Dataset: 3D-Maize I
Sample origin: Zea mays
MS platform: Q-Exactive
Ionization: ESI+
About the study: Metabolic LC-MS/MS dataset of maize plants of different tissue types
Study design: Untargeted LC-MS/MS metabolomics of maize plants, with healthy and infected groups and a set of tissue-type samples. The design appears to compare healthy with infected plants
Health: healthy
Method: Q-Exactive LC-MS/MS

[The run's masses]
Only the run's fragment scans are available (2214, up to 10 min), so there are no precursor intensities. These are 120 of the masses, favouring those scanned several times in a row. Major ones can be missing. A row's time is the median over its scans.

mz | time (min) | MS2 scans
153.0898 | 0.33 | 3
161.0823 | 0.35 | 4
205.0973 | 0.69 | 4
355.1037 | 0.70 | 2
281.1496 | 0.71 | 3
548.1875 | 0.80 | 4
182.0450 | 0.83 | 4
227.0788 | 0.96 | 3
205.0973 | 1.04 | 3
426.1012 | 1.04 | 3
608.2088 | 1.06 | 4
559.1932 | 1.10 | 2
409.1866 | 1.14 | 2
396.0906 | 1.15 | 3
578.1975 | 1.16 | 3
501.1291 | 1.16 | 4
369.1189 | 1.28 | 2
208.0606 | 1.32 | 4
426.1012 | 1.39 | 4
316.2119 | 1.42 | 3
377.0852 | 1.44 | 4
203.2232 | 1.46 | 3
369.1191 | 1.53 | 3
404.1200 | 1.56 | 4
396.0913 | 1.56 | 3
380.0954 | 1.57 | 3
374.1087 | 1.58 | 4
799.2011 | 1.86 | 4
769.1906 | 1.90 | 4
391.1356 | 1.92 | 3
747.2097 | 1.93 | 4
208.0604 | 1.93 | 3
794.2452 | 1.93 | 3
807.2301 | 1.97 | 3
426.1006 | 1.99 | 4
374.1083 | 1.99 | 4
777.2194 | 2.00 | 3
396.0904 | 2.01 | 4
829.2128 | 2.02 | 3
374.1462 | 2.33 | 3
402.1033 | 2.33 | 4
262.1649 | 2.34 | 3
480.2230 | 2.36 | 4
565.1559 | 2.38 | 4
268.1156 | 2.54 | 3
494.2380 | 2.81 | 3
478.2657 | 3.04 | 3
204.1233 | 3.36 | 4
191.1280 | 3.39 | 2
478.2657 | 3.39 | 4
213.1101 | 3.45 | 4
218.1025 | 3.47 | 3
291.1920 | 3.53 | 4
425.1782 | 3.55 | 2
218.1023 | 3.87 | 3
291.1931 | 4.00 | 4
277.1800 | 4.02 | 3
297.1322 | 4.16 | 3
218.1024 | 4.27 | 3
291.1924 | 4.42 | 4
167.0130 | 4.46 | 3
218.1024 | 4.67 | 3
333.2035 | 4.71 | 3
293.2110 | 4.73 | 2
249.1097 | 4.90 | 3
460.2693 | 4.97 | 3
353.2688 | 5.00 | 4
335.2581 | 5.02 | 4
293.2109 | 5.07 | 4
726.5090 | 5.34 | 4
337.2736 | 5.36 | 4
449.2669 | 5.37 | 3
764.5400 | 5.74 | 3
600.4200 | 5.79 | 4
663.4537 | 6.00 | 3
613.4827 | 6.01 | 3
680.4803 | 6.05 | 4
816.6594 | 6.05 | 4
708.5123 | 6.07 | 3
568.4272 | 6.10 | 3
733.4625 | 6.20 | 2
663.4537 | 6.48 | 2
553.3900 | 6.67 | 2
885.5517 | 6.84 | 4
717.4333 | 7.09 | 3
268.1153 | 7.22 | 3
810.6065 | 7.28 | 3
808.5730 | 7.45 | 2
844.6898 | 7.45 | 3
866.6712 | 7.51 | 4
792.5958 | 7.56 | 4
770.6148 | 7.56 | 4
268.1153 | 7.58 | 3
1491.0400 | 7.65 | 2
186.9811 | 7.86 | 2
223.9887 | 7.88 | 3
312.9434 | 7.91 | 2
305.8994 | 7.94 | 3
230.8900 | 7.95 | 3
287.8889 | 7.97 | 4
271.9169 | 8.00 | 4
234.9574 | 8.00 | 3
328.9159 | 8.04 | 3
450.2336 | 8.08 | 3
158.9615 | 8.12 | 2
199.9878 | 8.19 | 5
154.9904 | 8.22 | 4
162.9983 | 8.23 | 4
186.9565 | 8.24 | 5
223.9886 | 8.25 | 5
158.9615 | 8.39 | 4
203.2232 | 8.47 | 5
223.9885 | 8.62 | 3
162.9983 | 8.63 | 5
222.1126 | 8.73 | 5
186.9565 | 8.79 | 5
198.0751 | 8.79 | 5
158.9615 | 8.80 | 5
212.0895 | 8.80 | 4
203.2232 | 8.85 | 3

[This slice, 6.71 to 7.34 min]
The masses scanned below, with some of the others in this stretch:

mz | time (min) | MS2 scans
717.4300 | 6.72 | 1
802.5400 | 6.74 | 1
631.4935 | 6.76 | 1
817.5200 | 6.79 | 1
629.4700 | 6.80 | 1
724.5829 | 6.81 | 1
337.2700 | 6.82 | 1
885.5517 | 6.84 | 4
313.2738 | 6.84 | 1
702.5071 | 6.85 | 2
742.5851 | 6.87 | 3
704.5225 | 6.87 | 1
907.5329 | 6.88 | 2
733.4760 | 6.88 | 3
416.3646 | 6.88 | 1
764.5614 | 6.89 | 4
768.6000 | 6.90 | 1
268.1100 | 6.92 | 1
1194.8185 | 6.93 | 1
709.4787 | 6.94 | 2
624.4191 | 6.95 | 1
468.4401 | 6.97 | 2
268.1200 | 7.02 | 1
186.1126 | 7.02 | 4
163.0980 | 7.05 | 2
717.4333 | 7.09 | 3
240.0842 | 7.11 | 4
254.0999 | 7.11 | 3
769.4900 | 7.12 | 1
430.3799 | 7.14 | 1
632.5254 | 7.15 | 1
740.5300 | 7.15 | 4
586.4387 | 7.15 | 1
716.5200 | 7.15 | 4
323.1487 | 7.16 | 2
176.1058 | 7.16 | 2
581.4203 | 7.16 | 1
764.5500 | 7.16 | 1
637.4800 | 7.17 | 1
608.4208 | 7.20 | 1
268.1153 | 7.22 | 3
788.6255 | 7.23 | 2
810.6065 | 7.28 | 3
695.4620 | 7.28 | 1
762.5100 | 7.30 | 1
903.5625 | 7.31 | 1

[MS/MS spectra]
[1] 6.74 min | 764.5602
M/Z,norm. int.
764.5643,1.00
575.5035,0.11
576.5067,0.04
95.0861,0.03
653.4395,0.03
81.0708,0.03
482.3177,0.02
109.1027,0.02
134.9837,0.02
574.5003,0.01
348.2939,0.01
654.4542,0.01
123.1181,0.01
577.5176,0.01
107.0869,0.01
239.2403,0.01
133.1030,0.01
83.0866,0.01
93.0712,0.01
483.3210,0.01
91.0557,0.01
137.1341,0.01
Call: Low-mass fragments fit 95.0861 C7H11+, 81.0708 C6H9+. No formula scored well. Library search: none.

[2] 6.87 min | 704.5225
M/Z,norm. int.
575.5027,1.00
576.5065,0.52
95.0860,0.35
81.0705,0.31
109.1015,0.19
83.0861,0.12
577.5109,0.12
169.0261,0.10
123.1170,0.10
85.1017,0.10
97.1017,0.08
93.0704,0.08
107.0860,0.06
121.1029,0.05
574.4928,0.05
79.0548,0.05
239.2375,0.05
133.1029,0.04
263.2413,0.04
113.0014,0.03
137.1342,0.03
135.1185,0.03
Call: The ion is C38H75NO8P+. (p = 0.97)

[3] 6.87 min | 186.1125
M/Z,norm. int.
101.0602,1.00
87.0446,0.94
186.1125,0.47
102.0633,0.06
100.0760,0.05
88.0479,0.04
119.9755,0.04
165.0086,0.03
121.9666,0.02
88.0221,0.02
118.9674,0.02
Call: The ion is C9H16NO3+. (p = 0.99)

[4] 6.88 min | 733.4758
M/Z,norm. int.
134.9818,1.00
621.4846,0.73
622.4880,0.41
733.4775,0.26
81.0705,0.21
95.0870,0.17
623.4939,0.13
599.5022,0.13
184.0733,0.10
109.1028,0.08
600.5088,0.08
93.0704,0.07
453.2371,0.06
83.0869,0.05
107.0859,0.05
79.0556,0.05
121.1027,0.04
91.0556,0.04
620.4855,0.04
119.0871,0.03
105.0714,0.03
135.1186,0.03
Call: Tentatively CCCCCC=CCC=CCCCCCCCC(=O)OCC(COP(=O)(O)OC)OC(=O)CCCCCCCC=CCC=CCCCCC or a related isomer (C40H71O8P, [M+Na]+). This scan alone may not settle the call. (p = 0.57)

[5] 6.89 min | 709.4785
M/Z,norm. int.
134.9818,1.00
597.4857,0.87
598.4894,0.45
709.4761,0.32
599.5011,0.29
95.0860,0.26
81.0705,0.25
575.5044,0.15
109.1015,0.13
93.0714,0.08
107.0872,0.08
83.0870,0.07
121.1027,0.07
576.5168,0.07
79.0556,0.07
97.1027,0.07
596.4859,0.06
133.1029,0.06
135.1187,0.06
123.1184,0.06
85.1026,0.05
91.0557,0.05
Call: Likely formula C38H71O8P ([M+Na]+, ion C38H71NaO8P+). (p = 0.94) Class: Glycerophospholipids.

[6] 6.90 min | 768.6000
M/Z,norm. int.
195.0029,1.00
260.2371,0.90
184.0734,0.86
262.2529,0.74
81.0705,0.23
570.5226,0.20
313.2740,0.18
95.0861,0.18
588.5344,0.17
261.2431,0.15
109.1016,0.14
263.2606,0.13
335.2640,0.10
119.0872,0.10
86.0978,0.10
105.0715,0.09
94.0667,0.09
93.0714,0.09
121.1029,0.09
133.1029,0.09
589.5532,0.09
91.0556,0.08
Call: Low-mass fragments fit 109.1016 C8H13+, 95.0861 C7H11+, 81.0705 C6H9+. No formula scored well. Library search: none.

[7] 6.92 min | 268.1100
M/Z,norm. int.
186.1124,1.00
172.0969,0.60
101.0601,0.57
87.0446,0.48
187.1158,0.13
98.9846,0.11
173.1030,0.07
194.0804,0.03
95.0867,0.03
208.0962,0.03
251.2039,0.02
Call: Low-mass fragments fit 101.0601 C5H9O2+, 87.0446 C4H7O2+. Candidate ion formulas, none certain: C13H19NO3P+, score 0.11. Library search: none.

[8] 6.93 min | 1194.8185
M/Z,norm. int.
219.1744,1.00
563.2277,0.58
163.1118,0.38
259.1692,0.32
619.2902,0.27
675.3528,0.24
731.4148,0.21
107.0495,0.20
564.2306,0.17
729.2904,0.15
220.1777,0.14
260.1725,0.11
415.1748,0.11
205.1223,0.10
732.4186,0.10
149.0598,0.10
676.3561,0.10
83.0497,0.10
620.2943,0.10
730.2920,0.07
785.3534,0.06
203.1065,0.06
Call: [M+NH4]+ of C73H108O12, probably Antioxidant 1010, CC(C)(C)c1cc(CCC(=O)OCC(COC(=O)CCc2cc(C(C)(C)C)c(O)c(C(C)(C)C)c2)(COC(=O)CCc2cc(C(C)(C)C)c(O)c(C(C)(C)C)c2)COC(=O)CCc2cc(C(C)(C)C)c(O)c(C(C)(C)C)c2)cc(C(C)(C)C)c1O. (p = 0.83).
Candidates for C73H108O12 [M+NH4]+, with the chance of each:
- Antioxidant 1010, CC(C)(C)c1cc(CCC(=O)OCC(COC(=O)CCc2cc(C(C)(C)C)c(O)c(C(C)(C)C)c2)(COC(=O)CCc2cc(C(C)(C)C)c(O)c(C(C)(C)C)c2)COC(=O)CCc2cc(C(C)(C)C)c(O)c(C(C)(C)C)c2)cc(C(C)(C)C)c1O: 0.83
- none of these: 0.17

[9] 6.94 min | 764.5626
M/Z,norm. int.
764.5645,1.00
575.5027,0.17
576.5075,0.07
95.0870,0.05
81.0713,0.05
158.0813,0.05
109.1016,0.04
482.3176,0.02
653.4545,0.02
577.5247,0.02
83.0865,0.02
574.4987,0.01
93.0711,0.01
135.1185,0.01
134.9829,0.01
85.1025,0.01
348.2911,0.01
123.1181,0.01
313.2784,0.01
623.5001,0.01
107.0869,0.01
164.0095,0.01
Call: Likely the lipid HexCer 36:2;O3 (C42H79NO9, [M+Na]+). This scan alone may not settle the call. (p = 0.71)

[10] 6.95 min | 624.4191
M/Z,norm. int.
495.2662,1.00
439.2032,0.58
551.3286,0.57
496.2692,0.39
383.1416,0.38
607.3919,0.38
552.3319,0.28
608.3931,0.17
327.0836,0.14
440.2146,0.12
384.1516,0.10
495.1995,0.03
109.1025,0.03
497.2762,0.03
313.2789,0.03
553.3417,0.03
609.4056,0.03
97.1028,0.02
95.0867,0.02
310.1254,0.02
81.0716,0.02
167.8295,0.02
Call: Best ion formula, uncertain: C38H59NO4P+. (p = 0.64).
Candidates for C38H55O4P [M+NH4]+, with the chance of each:
- CC(C)(C)c1ccc(OP(=O)(Oc2ccc(C(C)(C)C)cc2C(C)(C)C)Oc2ccc(C(C)(C)C)cc2C(C)(C)C)cc1 (in silico): 0.17
- none of these: 0.83

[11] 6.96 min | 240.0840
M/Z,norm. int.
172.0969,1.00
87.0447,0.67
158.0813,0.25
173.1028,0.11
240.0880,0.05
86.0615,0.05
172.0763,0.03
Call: Likely formula C9H15NO5 ([M+Na]+, ion C9H15NNaO5+). (p = 0.91) Class: Carboxylic acids and derivatives. Another ion of the same compound would help confirm this.

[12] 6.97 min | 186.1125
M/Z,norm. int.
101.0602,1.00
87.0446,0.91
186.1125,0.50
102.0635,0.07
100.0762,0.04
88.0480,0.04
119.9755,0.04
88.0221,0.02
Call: The ion is C9H16NO3+. (p = 0.99)

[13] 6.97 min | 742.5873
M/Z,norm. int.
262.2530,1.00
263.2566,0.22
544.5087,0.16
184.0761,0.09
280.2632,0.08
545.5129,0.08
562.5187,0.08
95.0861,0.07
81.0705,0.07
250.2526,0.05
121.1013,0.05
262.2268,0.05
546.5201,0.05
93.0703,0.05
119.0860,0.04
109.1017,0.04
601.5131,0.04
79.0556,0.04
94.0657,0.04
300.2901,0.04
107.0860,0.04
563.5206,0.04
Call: [M+H]+ of HexCer 36:2;O3, C42H79NO9. (p = 0.96)

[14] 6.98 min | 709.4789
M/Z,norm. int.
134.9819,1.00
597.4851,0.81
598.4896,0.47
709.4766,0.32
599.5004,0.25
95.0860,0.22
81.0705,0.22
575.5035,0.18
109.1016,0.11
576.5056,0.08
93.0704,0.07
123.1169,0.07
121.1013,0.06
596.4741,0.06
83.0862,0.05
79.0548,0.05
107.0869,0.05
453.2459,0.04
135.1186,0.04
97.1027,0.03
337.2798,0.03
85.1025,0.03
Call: Likely formula C38H71O8P ([M+Na]+, ion C38H71NaO8P+). (p = 0.95)

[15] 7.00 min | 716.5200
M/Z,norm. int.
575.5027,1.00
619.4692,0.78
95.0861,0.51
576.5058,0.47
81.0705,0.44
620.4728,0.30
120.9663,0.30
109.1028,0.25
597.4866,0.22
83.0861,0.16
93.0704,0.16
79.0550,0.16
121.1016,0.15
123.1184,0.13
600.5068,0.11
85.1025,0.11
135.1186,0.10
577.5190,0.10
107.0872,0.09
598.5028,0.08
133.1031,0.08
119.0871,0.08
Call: Fragments are those of a phosphatidylethanolamine. Mass fits PE 34:2, C39H74NO8P, as [M+H]+. Only the total of carbons and double bonds is known.

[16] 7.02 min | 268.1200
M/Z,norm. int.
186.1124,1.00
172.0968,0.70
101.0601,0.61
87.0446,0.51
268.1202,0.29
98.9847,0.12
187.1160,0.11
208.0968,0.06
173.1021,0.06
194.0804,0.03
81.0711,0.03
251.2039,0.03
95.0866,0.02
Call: Low-mass fragments fit 101.0601 C5H9O2+, 87.0446 C4H7O2+. No formula scored well. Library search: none.

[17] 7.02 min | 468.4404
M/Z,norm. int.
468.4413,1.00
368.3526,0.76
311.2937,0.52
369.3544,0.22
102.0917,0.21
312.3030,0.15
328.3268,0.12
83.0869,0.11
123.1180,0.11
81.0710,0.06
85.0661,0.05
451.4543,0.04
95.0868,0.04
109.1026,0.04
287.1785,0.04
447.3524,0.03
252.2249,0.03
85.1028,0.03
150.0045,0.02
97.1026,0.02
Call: Tentatively CCCCCCCCCCCCCCCCCC(=O)OCCN1C(C)(C)CC(O)CC1(C)C or a related isomer (C29H57NO3, [M+H]+). (p = 0.69) Class: Fatty Acyls. This scan alone may not settle the call.

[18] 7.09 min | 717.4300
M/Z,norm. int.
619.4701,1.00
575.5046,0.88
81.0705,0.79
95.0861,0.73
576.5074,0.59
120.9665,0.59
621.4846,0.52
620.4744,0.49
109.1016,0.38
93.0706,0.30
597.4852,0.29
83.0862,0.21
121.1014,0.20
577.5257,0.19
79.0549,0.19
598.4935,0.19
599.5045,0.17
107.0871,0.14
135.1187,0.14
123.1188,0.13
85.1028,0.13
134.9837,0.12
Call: Low-mass fragments fit 109.1016 C8H13+, 95.0861 C7H11+, 93.0706 C7H9+, 83.0862 C6H11+, 81.0705 C6H9+. No formula scored well. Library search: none.

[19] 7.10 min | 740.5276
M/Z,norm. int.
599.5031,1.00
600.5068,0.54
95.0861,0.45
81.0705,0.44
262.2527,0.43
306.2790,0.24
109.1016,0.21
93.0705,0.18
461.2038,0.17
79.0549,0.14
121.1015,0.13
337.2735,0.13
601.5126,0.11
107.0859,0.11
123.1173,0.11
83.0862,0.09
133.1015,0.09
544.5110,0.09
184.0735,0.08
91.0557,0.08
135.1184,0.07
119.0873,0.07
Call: Low-mass fragments fit 109.1016 C8H13+, 95.0861 C7H11+, 93.0705 C7H9+, 81.0705 C6H9+, 79.0549 C6H7+. No formula scored well. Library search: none.

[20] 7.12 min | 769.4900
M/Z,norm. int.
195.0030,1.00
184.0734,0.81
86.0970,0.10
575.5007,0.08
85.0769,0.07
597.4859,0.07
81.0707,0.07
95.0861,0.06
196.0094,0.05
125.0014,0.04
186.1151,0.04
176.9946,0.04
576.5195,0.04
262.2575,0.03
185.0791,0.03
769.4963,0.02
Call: Low-mass fragments fit 95.0861 C7H11+, 86.0970 C5H12N+, 85.0769 C4H9N2+, 81.0707 C6H9+. No formula scored well. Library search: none.

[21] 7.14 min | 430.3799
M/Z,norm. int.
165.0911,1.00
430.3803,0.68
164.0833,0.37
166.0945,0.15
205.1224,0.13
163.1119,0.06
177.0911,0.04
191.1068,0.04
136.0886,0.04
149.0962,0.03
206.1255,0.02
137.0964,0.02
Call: No formula scored well. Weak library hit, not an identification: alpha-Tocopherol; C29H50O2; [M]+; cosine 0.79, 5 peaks.

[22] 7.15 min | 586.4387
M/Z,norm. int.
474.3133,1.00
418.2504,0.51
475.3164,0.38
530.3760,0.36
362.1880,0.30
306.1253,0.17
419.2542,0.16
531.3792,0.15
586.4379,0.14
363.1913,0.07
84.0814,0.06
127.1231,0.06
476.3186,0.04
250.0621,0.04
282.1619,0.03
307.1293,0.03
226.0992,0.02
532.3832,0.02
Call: Mass differences fit C4H8 to 530.3760. Likely formula C36H60NO3P ([M+H]+, ion C36H61NO3P+). (p = 0.83). Class: Benzene and substituted derivatives.
Candidates for C36H60NO3P [M+H]+, with the chance of each:
- CCCCN(CCCC)P(=O)(Oc1ccc(C(C)(C)C)cc1C(C)(C)C)Oc1ccc(C(C)(C)C)cc1C(C)(C)C (in silico): 0.11
- CC(C)(C)c1cc(C(C)(C)C)c(OP(N)(=O)Oc2c(C(C)(C)C)cc(C(C)(C)C)cc2C(C)(C)C)c(C(C)(C)C)c1 (in silico): 0.03
- none of these: 0.86

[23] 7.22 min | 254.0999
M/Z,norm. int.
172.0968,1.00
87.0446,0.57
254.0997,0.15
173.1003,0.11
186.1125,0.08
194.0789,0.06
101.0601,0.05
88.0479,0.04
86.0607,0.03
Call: Tentatively 2-[acetyl(2-acetyloxyethyl)amino]ethyl acetate, CC(=O)OCCN(CCOC(C)=O)C(C)=O (C10H17NO5, [M+Na]+). (p = 0.65). Class: Carboxylic acids and derivatives.
Candidates for C10H17NO5 [M+Na]+, with the chance of each:
- 2-[acetyl(2-acetyloxyethyl)amino]ethyl acetate, CC(=O)OCCN(CCOC(C)=O)C(C)=O: 0.65
- none of these: 0.35

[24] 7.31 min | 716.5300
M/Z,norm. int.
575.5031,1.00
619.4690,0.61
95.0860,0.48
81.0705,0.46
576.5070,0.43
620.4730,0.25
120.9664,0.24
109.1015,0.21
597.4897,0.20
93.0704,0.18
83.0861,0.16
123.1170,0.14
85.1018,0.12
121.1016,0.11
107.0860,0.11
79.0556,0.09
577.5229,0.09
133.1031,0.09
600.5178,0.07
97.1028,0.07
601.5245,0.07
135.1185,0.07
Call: Low-mass fragments fit 109.1015 C8H13+, 95.0860 C7H11+, 93.0704 C7H9+, 83.0861 C6H11+, 81.0705 C6H9+. No formula scored well. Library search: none.

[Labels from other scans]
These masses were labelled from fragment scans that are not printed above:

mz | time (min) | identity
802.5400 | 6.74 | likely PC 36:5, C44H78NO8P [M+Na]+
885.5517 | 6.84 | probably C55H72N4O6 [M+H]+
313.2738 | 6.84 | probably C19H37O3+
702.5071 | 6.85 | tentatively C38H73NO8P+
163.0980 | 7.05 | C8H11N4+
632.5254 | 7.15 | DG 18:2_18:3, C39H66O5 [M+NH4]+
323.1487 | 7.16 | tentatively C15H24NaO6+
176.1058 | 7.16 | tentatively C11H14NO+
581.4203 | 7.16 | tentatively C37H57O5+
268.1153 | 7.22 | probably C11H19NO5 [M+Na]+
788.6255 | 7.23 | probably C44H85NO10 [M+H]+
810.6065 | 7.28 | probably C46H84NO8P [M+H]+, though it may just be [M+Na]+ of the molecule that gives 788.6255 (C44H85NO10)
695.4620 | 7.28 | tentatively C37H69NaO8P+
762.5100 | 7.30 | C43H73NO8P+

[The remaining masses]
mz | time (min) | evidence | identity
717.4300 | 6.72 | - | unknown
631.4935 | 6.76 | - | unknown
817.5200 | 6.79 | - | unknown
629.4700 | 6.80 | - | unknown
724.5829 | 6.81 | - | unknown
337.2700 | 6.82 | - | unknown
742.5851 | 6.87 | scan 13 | HexCer 36:2;O3, C42H79NO9 [M+H]+
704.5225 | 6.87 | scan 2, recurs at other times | C38H75NO8P+ (perhaps background, or a peak's tail)
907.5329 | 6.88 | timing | probably [M+Na]+ of the molecule that gives 885.5517 (C55H72N4O6)
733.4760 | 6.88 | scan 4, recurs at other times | tentatively CCCCCC=CCC=CCCCCCCCC(=O)OCC(COP(=O)(O)OC)OC(=O)CCCCCCCC=CCC=CCCCCC or an isomer, C40H71O8P [M+Na]+ (perhaps background, or a peak's tail)
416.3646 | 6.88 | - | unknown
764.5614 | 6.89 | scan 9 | likely HexCer 36:2;O3, C42H79NO9 [M+Na]+
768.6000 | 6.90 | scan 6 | unknown
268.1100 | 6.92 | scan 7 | unknown
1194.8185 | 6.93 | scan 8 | likely Antioxidant 1010, C73H108O12 [M+NH4]+, usually a lab contaminant
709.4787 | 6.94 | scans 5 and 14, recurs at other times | probably C38H71O8P [M+Na]+ (perhaps background, or a peak's tail)
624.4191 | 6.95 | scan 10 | tentatively C38H59NO4P+
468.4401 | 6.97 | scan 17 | tentatively CCCCCCCCCCCCCCCCCC(=O)OCCN1C(C)(C)CC(O)CC1(C)C or an isomer, C29H57NO3 [M+H]+, usually a lab contaminant
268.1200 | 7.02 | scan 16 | unknown
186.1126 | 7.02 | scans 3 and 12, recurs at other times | C9H16NO3+ (perhaps background, or a peak's tail)
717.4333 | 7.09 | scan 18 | unknown
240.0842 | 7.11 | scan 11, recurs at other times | probably C9H15NO5 [M+Na]+ (perhaps background, or a peak's tail)
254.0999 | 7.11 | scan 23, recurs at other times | tentatively 2-[acetyl(2-acetyloxyethyl)amino]ethyl acetate, C10H17NO5 [M+Na]+, usually a lab contaminant (perhaps background, or a peak's tail)
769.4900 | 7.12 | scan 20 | unknown
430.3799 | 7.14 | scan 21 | unknown
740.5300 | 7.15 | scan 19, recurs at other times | unknown (perhaps background, or a peak's tail)
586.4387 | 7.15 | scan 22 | probably C36H60NO3P [M+H]+
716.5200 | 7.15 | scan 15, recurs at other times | PE 34:2, C39H74NO8P [M+H]+ (perhaps background, or a peak's tail)
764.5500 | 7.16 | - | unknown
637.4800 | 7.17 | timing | probably [M+Na]+ of the molecule that gives 632.5254 (DG 18:2_18:3)
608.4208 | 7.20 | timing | probably [M+Na]+ of the molecule that gives 586.4387 (C36H60NO3P)
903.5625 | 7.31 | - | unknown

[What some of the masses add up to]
- At 6.84 min, 2 masses probably come from one molecule, C55H72N4O6: 885.5517 [M+H]+ and 907.5329 [M+Na]+.
- At 7.15 min, 2 masses probably come from one molecule, DG 18:2_18:3 (C39H66O5): 632.5254 [M+NH4]+ and 637.4800 [M+Na]+.
- At 7.15 min, 2 masses probably come from one molecule, C36H60NO3P: 586.4387 [M+H]+ and 608.4208 [M+Na]+.